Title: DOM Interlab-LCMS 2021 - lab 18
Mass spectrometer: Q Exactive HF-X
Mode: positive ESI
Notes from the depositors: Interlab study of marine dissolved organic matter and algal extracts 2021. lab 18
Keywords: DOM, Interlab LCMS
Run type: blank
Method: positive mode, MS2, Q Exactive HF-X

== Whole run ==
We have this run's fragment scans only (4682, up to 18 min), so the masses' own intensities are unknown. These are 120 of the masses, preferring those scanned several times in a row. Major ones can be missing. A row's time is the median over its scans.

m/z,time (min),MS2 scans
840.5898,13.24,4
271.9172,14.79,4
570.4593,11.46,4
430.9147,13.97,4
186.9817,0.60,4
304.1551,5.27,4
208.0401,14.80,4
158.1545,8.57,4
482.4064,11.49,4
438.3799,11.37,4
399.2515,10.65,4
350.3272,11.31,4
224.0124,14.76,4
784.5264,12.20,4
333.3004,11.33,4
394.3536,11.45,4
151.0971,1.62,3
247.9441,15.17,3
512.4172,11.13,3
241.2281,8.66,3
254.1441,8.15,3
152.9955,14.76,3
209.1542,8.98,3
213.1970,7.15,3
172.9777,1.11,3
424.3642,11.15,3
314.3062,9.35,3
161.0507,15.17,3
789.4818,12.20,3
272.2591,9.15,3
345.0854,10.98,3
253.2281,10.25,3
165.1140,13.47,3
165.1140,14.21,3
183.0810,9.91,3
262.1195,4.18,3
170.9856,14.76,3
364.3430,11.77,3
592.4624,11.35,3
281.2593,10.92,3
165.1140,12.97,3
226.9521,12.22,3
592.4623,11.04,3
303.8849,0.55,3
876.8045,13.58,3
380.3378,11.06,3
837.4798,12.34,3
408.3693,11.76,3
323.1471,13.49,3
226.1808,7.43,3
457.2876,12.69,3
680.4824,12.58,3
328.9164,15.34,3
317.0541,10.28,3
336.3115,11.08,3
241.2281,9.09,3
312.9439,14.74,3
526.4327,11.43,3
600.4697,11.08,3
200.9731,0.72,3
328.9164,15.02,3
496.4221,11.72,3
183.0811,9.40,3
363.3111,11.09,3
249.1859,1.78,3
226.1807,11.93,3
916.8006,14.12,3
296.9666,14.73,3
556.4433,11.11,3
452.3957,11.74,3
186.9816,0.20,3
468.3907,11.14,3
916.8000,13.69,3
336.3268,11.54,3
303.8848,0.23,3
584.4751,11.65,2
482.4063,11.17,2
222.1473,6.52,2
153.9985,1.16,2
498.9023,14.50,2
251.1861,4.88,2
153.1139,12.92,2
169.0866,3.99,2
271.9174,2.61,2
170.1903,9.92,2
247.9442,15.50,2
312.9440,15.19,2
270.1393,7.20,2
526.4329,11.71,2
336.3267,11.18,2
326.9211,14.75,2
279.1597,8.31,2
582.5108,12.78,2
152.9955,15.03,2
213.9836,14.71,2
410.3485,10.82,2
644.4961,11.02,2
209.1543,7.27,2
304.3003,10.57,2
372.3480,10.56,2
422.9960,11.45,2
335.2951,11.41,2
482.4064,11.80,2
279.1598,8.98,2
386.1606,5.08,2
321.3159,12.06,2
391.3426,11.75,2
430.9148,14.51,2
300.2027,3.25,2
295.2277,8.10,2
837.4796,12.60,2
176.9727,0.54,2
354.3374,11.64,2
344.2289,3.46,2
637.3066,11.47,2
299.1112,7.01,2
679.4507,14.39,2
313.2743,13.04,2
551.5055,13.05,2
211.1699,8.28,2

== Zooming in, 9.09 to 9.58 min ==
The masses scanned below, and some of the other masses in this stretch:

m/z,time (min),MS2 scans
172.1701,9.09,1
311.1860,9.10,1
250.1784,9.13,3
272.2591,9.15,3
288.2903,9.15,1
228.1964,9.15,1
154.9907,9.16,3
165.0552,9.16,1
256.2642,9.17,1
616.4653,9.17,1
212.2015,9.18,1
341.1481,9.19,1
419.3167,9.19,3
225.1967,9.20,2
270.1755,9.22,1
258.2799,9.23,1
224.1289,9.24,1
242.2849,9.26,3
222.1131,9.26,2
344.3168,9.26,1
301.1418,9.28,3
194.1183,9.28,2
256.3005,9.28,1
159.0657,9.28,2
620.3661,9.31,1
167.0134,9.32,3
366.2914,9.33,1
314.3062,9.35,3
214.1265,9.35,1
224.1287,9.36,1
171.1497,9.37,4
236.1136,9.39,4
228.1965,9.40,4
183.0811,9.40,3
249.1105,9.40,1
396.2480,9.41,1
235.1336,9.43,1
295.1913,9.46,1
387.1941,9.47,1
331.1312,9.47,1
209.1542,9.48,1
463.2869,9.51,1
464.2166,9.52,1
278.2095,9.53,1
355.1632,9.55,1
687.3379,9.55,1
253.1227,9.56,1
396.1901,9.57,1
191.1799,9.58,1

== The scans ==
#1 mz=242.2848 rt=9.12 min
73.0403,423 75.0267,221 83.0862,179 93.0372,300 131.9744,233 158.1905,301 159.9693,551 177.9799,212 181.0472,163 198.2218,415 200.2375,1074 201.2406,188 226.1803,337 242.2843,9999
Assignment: Ion formula C16H36N+; adduct and structure open.

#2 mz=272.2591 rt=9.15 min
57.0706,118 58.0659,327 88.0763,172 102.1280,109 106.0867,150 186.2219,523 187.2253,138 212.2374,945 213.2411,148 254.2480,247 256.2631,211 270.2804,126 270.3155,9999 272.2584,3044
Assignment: Ion formula probably C16H34NO2+. This scan alone may not settle the call. Some main peaks are unassigned, so the spectrum may be mixed.

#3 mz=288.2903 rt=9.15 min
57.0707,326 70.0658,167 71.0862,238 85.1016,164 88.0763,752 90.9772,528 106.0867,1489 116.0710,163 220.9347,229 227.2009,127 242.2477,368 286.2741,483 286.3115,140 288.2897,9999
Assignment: Ion formula C17H38NO2+; adduct and structure open. Estimated probability 1.00.
Peak formulas, by exact mass:
57.0707 C4H9+
71.0862 C5H11+
85.1016 C6H13+
288.2897 C17H38NO2+ (precursor)

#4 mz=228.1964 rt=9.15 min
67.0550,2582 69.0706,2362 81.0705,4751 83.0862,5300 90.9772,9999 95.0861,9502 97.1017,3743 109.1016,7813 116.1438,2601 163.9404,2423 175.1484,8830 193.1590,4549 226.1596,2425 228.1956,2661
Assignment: Ion formula C13H26NO2+; adduct and structure open. Estimated probability 0.99.
Peak formulas, by exact mass:
67.0550 C5H7+ loss of C8H19NO2
69.0706 C5H9+ loss of C8H17NO2
81.0705 C6H9+ loss of C7H17NO2
83.0862 C6H11+ loss of C7H15NO2
95.0861 C7H11+ loss of C6H15NO2
97.1017 C7H13+ loss of C6H13NO2
109.1016 C8H13+ loss of C5H13NO2
116.1438 C7H18N+ loss of C6H8O2
175.1484 C13H19+ loss of 2 H2O + NH3
193.1590 C13H21O+ loss of H2O + NH3
228.1956 C13H26NO2+ (precursor)

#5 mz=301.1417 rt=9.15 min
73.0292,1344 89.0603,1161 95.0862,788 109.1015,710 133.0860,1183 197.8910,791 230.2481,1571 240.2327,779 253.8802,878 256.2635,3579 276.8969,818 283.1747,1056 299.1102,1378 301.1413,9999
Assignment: Ion formula probably C16H22NaO4+.

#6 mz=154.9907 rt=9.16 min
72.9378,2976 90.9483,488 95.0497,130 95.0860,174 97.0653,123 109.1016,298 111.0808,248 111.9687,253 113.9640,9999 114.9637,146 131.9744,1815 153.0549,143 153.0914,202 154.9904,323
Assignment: Likely inorganic or metal-containing ion. Estimated probability 0.80.

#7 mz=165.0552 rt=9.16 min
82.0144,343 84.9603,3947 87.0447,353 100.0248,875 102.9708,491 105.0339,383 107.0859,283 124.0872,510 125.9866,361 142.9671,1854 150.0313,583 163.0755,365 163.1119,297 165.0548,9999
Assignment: Ion formula probably C9H9O3+.

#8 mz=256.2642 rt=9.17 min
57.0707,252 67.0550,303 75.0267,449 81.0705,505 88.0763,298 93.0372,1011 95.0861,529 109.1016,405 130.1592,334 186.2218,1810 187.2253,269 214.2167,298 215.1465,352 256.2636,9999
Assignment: Ion formula C16H34NO+; adduct and structure open. Estimated probability 0.91.
Peak formulas, by exact mass:
57.0707 C4H9+ loss of C12H25NO
67.0550 C5H7+
81.0705 C6H9+
88.0763 C4H10NO+ loss of C12H24
95.0861 C7H11+
109.1016 C8H13+
130.1592 C8H20N+ loss of C8H14O
186.2218 C12H28N+ loss of C4H6O
214.2167 C13H28NO+ loss of C3H6
256.2636 C16H34NO+ (precursor)

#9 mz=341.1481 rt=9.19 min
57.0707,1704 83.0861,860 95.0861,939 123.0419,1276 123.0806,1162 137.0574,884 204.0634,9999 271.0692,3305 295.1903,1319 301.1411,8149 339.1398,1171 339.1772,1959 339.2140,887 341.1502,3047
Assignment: Small ions: 123.0806 C8H11O+, 95.0861 C7H11+, 83.0861 C6H11+, 57.0707 C4H9+.

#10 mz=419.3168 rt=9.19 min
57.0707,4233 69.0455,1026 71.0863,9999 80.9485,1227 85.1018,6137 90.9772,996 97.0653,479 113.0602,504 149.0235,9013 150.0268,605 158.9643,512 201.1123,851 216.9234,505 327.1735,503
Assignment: Ion formula C26H43O4+; adduct and structure open. Estimated probability 1.00. Class: Benzene and substituted derivatives.
Peak formulas, by exact mass:
57.0707 C4H9+
71.0863 C5H11+
85.1018 C6H13+
97.0653 C6H9O+
113.0602 C6H9O2+
149.0235 C8H5O3+
201.1123 C10H17O4+

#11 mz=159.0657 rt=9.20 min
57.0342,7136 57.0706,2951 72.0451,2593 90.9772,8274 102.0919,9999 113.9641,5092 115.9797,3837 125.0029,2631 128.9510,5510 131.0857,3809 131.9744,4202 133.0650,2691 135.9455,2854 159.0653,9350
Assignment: Ion formula probably C7H11O4+. Possibly formed in the source.

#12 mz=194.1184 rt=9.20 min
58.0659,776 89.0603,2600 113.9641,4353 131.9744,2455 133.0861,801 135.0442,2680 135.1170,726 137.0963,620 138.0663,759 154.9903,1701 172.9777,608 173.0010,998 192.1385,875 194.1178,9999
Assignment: Likely formula C11H15NO2 ([M+H]+, ion C11H16NO2+).

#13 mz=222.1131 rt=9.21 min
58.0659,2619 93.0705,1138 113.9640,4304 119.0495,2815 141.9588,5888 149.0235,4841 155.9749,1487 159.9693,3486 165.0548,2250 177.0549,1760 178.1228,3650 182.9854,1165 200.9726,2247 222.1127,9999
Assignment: Ion formula probably C12H16NO3+.

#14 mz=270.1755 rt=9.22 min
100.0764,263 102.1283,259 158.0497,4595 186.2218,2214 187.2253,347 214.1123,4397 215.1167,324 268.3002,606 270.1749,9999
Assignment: Ion formula probably C12H24N5S+. Estimated probability 0.57.
Peak formulas, by exact mass:
102.1283 C6H16N+ loss of C6H8N4S
214.1123 C8H16N5S+ loss of C4H8
270.1749 C12H24N5S+ (precursor)
Candidates for C12H23N5S [M+H]+, with the chance of each:
CSc1nc(NC(C)(C)C)nc(NC(C)(C)C)n1 (42%)
none of these (58%)

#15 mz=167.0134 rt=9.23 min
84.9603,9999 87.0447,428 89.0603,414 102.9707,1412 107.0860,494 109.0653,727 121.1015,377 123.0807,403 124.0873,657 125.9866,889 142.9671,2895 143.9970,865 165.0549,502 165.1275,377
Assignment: Likely inorganic or metal-containing ion. This scan alone may not settle the call. Estimated probability 0.78.

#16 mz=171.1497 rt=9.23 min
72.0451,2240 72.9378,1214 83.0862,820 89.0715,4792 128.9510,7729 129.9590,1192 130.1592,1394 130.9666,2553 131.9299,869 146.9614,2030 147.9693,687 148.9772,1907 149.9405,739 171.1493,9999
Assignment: Ion formula probably C9H19N2O+. The call may need more than this one scan. Some main peaks are unassigned, so the spectrum may be mixed.

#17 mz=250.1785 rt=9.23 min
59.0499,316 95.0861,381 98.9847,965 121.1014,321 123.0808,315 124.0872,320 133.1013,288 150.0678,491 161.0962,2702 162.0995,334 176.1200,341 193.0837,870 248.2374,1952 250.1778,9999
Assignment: Ion formula C13H25NNaO2+; adduct and structure open. Another ion of the same compound would help confirm this.

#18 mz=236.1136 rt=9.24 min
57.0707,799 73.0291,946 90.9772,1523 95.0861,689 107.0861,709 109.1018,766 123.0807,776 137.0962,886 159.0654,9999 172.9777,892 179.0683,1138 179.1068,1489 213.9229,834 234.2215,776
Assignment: Tentatively triacetin, CC(=O)OCC(COC(C)=O)OC(C)=O (C9H14O6, [M+NH4]+). Estimated probability 0.57.
Peak formulas, by exact mass:
57.0707 C4H9+ loss of C5H9NO6
73.0291 C3H5O2+ loss of C6H13NO4
95.0861 C7H11+ loss of C2H7NO6
107.0861 C8H11+
109.1018 C8H13+ loss of CH5NO6
123.0807 C8H11O+
159.0654 C7H11O4+ loss of C2H7NO2
Candidates for C9H14O6 [M+NH4]+, with the chance of each:
triacetin, CC(=O)OCC(COC(C)=O)OC(C)=O (57%)
dimethyl 3-acetyloxypentanedioate, COC(=O)CC(CC(=O)OC)OC(C)=O (5%)
none of these (38%)

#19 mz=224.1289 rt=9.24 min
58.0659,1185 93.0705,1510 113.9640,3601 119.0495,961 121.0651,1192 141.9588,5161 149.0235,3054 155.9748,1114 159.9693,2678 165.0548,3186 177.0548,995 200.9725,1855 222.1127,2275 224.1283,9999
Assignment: Ion formula probably C12H18NO3+. The call may need more than this one scan.

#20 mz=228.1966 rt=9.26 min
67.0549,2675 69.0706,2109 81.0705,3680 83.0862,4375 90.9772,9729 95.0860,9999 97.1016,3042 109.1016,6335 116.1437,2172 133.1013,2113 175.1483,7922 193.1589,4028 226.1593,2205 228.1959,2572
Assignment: Ion formula C13H26NO2+; adduct and structure open. Estimated probability 0.99.
Peak formulas, by exact mass:
67.0549 C5H7+ loss of C8H19NO2
69.0706 C5H9+ loss of C8H17NO2
81.0705 C6H9+ loss of C7H17NO2
83.0862 C6H11+ loss of C7H15NO2
95.0860 C7H11+ loss of C6H15NO2
97.1016 C7H13+ loss of C6H13NO2
109.1016 C8H13+ loss of C5H13NO2
116.1437 C7H18N+ loss of C6H8O2
133.1013 C10H13+
175.1483 C13H19+ loss of 2 H2O + NH3
193.1589 C13H21O+ loss of H2O + NH3
228.1959 C13H26NO2+ (precursor)

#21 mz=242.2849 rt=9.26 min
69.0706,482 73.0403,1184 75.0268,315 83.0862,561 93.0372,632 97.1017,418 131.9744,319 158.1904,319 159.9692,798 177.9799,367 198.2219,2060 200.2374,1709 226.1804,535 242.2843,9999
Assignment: Ion formula C16H36N+; adduct and structure open. Estimated probability 0.99. Class: Organonitrogen compounds.
Peak formulas, by exact mass:
69.0706 C5H9+
83.0862 C6H11+
97.1017 C7H13+
158.1904 C10H24N+ loss of C6H12
198.2219 C13H28N+ loss of C3H8
200.2374 C13H30N+ loss of C3H6
242.2843 C16H36N+ (precursor)

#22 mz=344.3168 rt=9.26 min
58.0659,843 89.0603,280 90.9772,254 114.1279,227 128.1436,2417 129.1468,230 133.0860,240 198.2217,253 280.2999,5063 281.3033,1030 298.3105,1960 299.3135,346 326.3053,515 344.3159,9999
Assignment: Likely formula C20H41NO3 ([M+H]+, ion C20H42NO3+). Estimated probability 0.96.
Peak formulas, by exact mass:
58.0659 C3H8N+
114.1279 C7H16N+
128.1436 C8H18N+
198.2217 C13H28N+ loss of C7H14O3
280.2999 C19H38N+ loss of CH2O2 + H2O
298.3105 C19H40NO+ loss of CH2O2
326.3053 C20H40NO2+ loss of H2O
344.3159 C20H42NO3+ (precursor)

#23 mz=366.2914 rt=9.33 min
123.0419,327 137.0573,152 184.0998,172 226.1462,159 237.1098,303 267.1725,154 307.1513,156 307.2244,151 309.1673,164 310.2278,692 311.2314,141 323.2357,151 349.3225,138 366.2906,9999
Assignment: Mass differences fit C4H8 to 310.2278.

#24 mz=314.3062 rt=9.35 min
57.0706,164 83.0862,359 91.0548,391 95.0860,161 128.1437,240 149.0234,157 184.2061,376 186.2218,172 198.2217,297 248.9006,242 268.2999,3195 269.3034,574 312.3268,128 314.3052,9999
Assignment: Likely formula C19H39NO2 ([M+H]+, ion C19H40NO2+). Estimated probability 0.94. Class: Carboxylic acids and derivatives.
Peak formulas, by exact mass:
57.0706 C4H9+
83.0862 C6H11+
91.0548 C7H7+
95.0860 C7H11+
128.1437 C8H18N+ loss of C11H22O2
184.2061 C12H26N+ loss of C7H14O2
186.2218 C12H28N+ loss of C7H12O2
198.2217 C13H28N+ loss of C6H12O2
268.2999 C18H38N+ loss of CH2O2
314.3052 C19H40NO2+ (precursor)

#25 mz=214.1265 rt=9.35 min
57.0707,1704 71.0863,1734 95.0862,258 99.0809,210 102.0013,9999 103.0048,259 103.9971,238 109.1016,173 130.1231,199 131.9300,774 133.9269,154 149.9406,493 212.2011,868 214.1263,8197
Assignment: Octhilinone, CCCCCCCCn1sccc1=O; C11H19NOS, [M+H]+. No standard was run. Estimated probability 0.94.
Peak formulas, by exact mass:
57.0707 C4H9+ from *CCCC
71.0863 C5H11+ from *CCCCC
102.0013 C3H4NOS+ loss of C8H16
214.1263 C11H20NOS+ (precursor)
Candidates for C11H19NOS [M+H]+, with the chance of each:
Octhilinone, CCCCCCCCn1sccc1=O (94%)
none of these (6%)

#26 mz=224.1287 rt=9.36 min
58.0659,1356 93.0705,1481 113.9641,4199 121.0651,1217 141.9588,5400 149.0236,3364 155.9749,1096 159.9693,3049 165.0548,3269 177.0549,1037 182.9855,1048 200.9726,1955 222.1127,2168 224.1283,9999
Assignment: Ion formula probably C12H18NO3+. The call may need more than this one scan. Some main peaks are unassigned, so the spectrum may be mixed.

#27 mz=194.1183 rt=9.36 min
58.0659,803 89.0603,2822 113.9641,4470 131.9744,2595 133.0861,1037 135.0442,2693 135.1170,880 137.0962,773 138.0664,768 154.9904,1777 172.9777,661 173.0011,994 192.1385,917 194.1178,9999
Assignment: Likely formula C11H15NO2 ([M+H]+, ion C11H16NO2+).

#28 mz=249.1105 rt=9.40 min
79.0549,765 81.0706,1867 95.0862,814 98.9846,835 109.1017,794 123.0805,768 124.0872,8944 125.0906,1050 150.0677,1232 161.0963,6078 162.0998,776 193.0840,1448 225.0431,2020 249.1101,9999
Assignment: Ion formula probably C12H18NaO4+. The call may need more than this one scan. Estimated probability 0.74.
Peak formulas, by exact mass:
79.0549 C6H7+ loss of C6H11NaO4
81.0706 C6H9+ loss of C6H9NaO4
95.0862 C7H11+ loss of C5H7NaO4
109.1017 C8H13+ loss of C4H5NaO4
123.0805 C8H11O+ loss of C4H7NaO3
150.0677 C9H10O2+•
161.0963 C11H13O+
193.0840 C9H14NaO3+ loss of C3H4O
249.1101 C12H18NaO4+ (precursor)

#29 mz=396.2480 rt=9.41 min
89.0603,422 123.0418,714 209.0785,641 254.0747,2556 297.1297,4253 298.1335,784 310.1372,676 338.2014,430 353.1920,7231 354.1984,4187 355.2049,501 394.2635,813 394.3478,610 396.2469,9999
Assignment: Small ions: 89.0603 C4H9O2+.

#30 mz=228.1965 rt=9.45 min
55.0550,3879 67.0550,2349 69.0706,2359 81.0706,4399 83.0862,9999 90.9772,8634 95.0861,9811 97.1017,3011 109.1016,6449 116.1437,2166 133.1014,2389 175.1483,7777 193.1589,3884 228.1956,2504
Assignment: Ion formula C13H26NO2+; adduct and structure open. Estimated probability 0.99.
Peak formulas, by exact mass:
55.0550 C4H7+ loss of C9H19NO2
67.0550 C5H7+ loss of C8H19NO2
69.0706 C5H9+ loss of C8H17NO2
81.0706 C6H9+ loss of C7H17NO2
83.0862 C6H11+ loss of C7H15NO2
95.0861 C7H11+ loss of C6H15NO2
97.1017 C7H13+ loss of C6H13NO2
109.1016 C8H13+ loss of C5H13NO2
116.1437 C7H18N+ loss of C6H8O2
133.1014 C10H13+
175.1483 C13H19+ loss of 2 H2O + NH3
193.1589 C13H21O+ loss of H2O + NH3
228.1956 C13H26NO2+ (precursor)

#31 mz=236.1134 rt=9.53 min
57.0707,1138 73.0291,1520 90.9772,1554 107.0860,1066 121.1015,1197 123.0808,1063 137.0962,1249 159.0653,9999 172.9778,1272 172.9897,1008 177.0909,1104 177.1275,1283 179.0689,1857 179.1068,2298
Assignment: Tentatively triacetin, CC(=O)OCC(COC(C)=O)OC(C)=O (C9H14O6, [M+NH4]+). Estimated probability 0.57.
Peak formulas, by exact mass:
57.0707 C4H9+ loss of C5H9NO6
73.0291 C3H5O2+ loss of C6H13NO4
107.0860 C8H11+
123.0808 C8H11O+
159.0653 C7H11O4+ loss of C2H7NO2
Candidates for C9H14O6 [M+NH4]+, with the chance of each:
triacetin, CC(=O)OCC(COC(C)=O)OC(C)=O (57%)
none of these (43%)

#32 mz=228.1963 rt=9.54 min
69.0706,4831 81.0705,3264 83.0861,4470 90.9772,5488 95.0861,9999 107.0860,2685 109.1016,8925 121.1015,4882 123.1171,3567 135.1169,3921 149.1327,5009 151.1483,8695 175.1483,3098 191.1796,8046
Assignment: Ion formula C13H26NO2+; adduct and structure open. Estimated probability 1.00.
Peak formulas, by exact mass:
69.0706 C5H9+ loss of C8H17NO2
81.0705 C6H9+ loss of C7H17NO2
83.0861 C6H11+ loss of C7H15NO2
95.0861 C7H11+ loss of C6H15NO2
107.0860 C8H11+
109.1016 C8H13+ loss of C5H13NO2
121.1015 C9H13+
123.1171 C9H15+ loss of C4H11NO2
135.1169 C10H15+
149.1327 C11H17+
151.1483 C11H19+ loss of C2H7NO2
175.1483 C13H19+ loss of 2 H2O + NH3

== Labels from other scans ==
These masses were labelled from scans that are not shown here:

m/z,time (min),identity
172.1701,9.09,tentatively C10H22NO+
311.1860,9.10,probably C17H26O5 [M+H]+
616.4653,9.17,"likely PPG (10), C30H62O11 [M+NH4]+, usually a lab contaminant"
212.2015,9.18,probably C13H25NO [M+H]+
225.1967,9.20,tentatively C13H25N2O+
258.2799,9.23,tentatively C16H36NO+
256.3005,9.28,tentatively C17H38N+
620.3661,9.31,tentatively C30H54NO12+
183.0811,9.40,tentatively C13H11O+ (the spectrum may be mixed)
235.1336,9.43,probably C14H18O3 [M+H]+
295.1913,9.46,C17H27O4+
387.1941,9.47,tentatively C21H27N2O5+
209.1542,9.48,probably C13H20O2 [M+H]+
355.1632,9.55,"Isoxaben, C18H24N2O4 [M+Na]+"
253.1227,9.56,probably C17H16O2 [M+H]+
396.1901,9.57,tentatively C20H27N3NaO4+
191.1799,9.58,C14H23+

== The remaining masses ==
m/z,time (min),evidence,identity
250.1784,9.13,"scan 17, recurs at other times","probably C13H25NNaO2+ (perhaps background, or a peak's tail)"
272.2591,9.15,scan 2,tentatively C16H34NO2+ (the spectrum may be mixed)
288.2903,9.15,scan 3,C17H38NO2+
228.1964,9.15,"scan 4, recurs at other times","C13H26NO2+ (perhaps background, or a peak's tail)"
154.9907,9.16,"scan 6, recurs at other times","probably an inorganic or metal-containing ion (perhaps background, or a peak's tail)"
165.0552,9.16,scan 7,tentatively C9H9O3+
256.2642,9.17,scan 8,C16H34NO+
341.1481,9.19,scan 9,unassigned
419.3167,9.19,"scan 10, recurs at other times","C26H43O4+ (perhaps background, or a peak's tail)"
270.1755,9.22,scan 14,tentatively C12H24N5S+
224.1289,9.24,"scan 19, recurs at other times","tentatively C12H18NO3+ (perhaps background, or a peak's tail)"
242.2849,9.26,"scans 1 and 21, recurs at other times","probably C16H36N+ (perhaps background, or a peak's tail)"
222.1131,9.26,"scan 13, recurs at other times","tentatively C12H16NO3+ (perhaps background, or a peak's tail)"
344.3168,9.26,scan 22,probably C20H41NO3 [M+H]+
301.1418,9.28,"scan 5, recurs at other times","tentatively C16H22NaO4+ (perhaps background, or a peak's tail)"
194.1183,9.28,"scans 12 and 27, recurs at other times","probably C11H15NO2 [M+H]+ (perhaps background, or a peak's tail)"
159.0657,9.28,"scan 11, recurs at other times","tentatively C7H11O4+ (perhaps background, or a peak's tail)"
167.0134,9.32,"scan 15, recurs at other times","probably an inorganic or metal-containing ion (perhaps background, or a peak's tail)"
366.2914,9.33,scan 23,unassigned
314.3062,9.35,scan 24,probably C19H39NO2 [M+H]+
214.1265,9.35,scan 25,"Octhilinone, C11H19NOS [M+H]+, usually a lab contaminant"
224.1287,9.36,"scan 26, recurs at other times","tentatively C12H18NO3+ (the spectrum may be mixed) (perhaps background, or a peak's tail)"
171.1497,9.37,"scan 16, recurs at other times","tentatively C9H19N2O+ (the spectrum may be mixed) (perhaps background, or a peak's tail)"
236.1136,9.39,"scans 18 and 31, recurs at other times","tentatively triacetin, C9H14O6 [M+NH4]+ (perhaps background, or a peak's tail)"
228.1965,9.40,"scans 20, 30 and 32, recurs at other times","C13H26NO2+ (perhaps background, or a peak's tail)"
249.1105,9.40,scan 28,tentatively C12H18NaO4+
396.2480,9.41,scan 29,unassigned
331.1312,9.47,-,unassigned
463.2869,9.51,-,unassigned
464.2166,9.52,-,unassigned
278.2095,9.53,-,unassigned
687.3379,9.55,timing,probably [2M+Na]+ of the molecule that gives 355.1632 (Isoxaben)

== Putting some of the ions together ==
- At 9.55 min, 2 masses probably come from one molecule, Isoxaben (C18H24N2O4): 355.1632 [M+Na]+ and 687.3379 [2M+Na]+.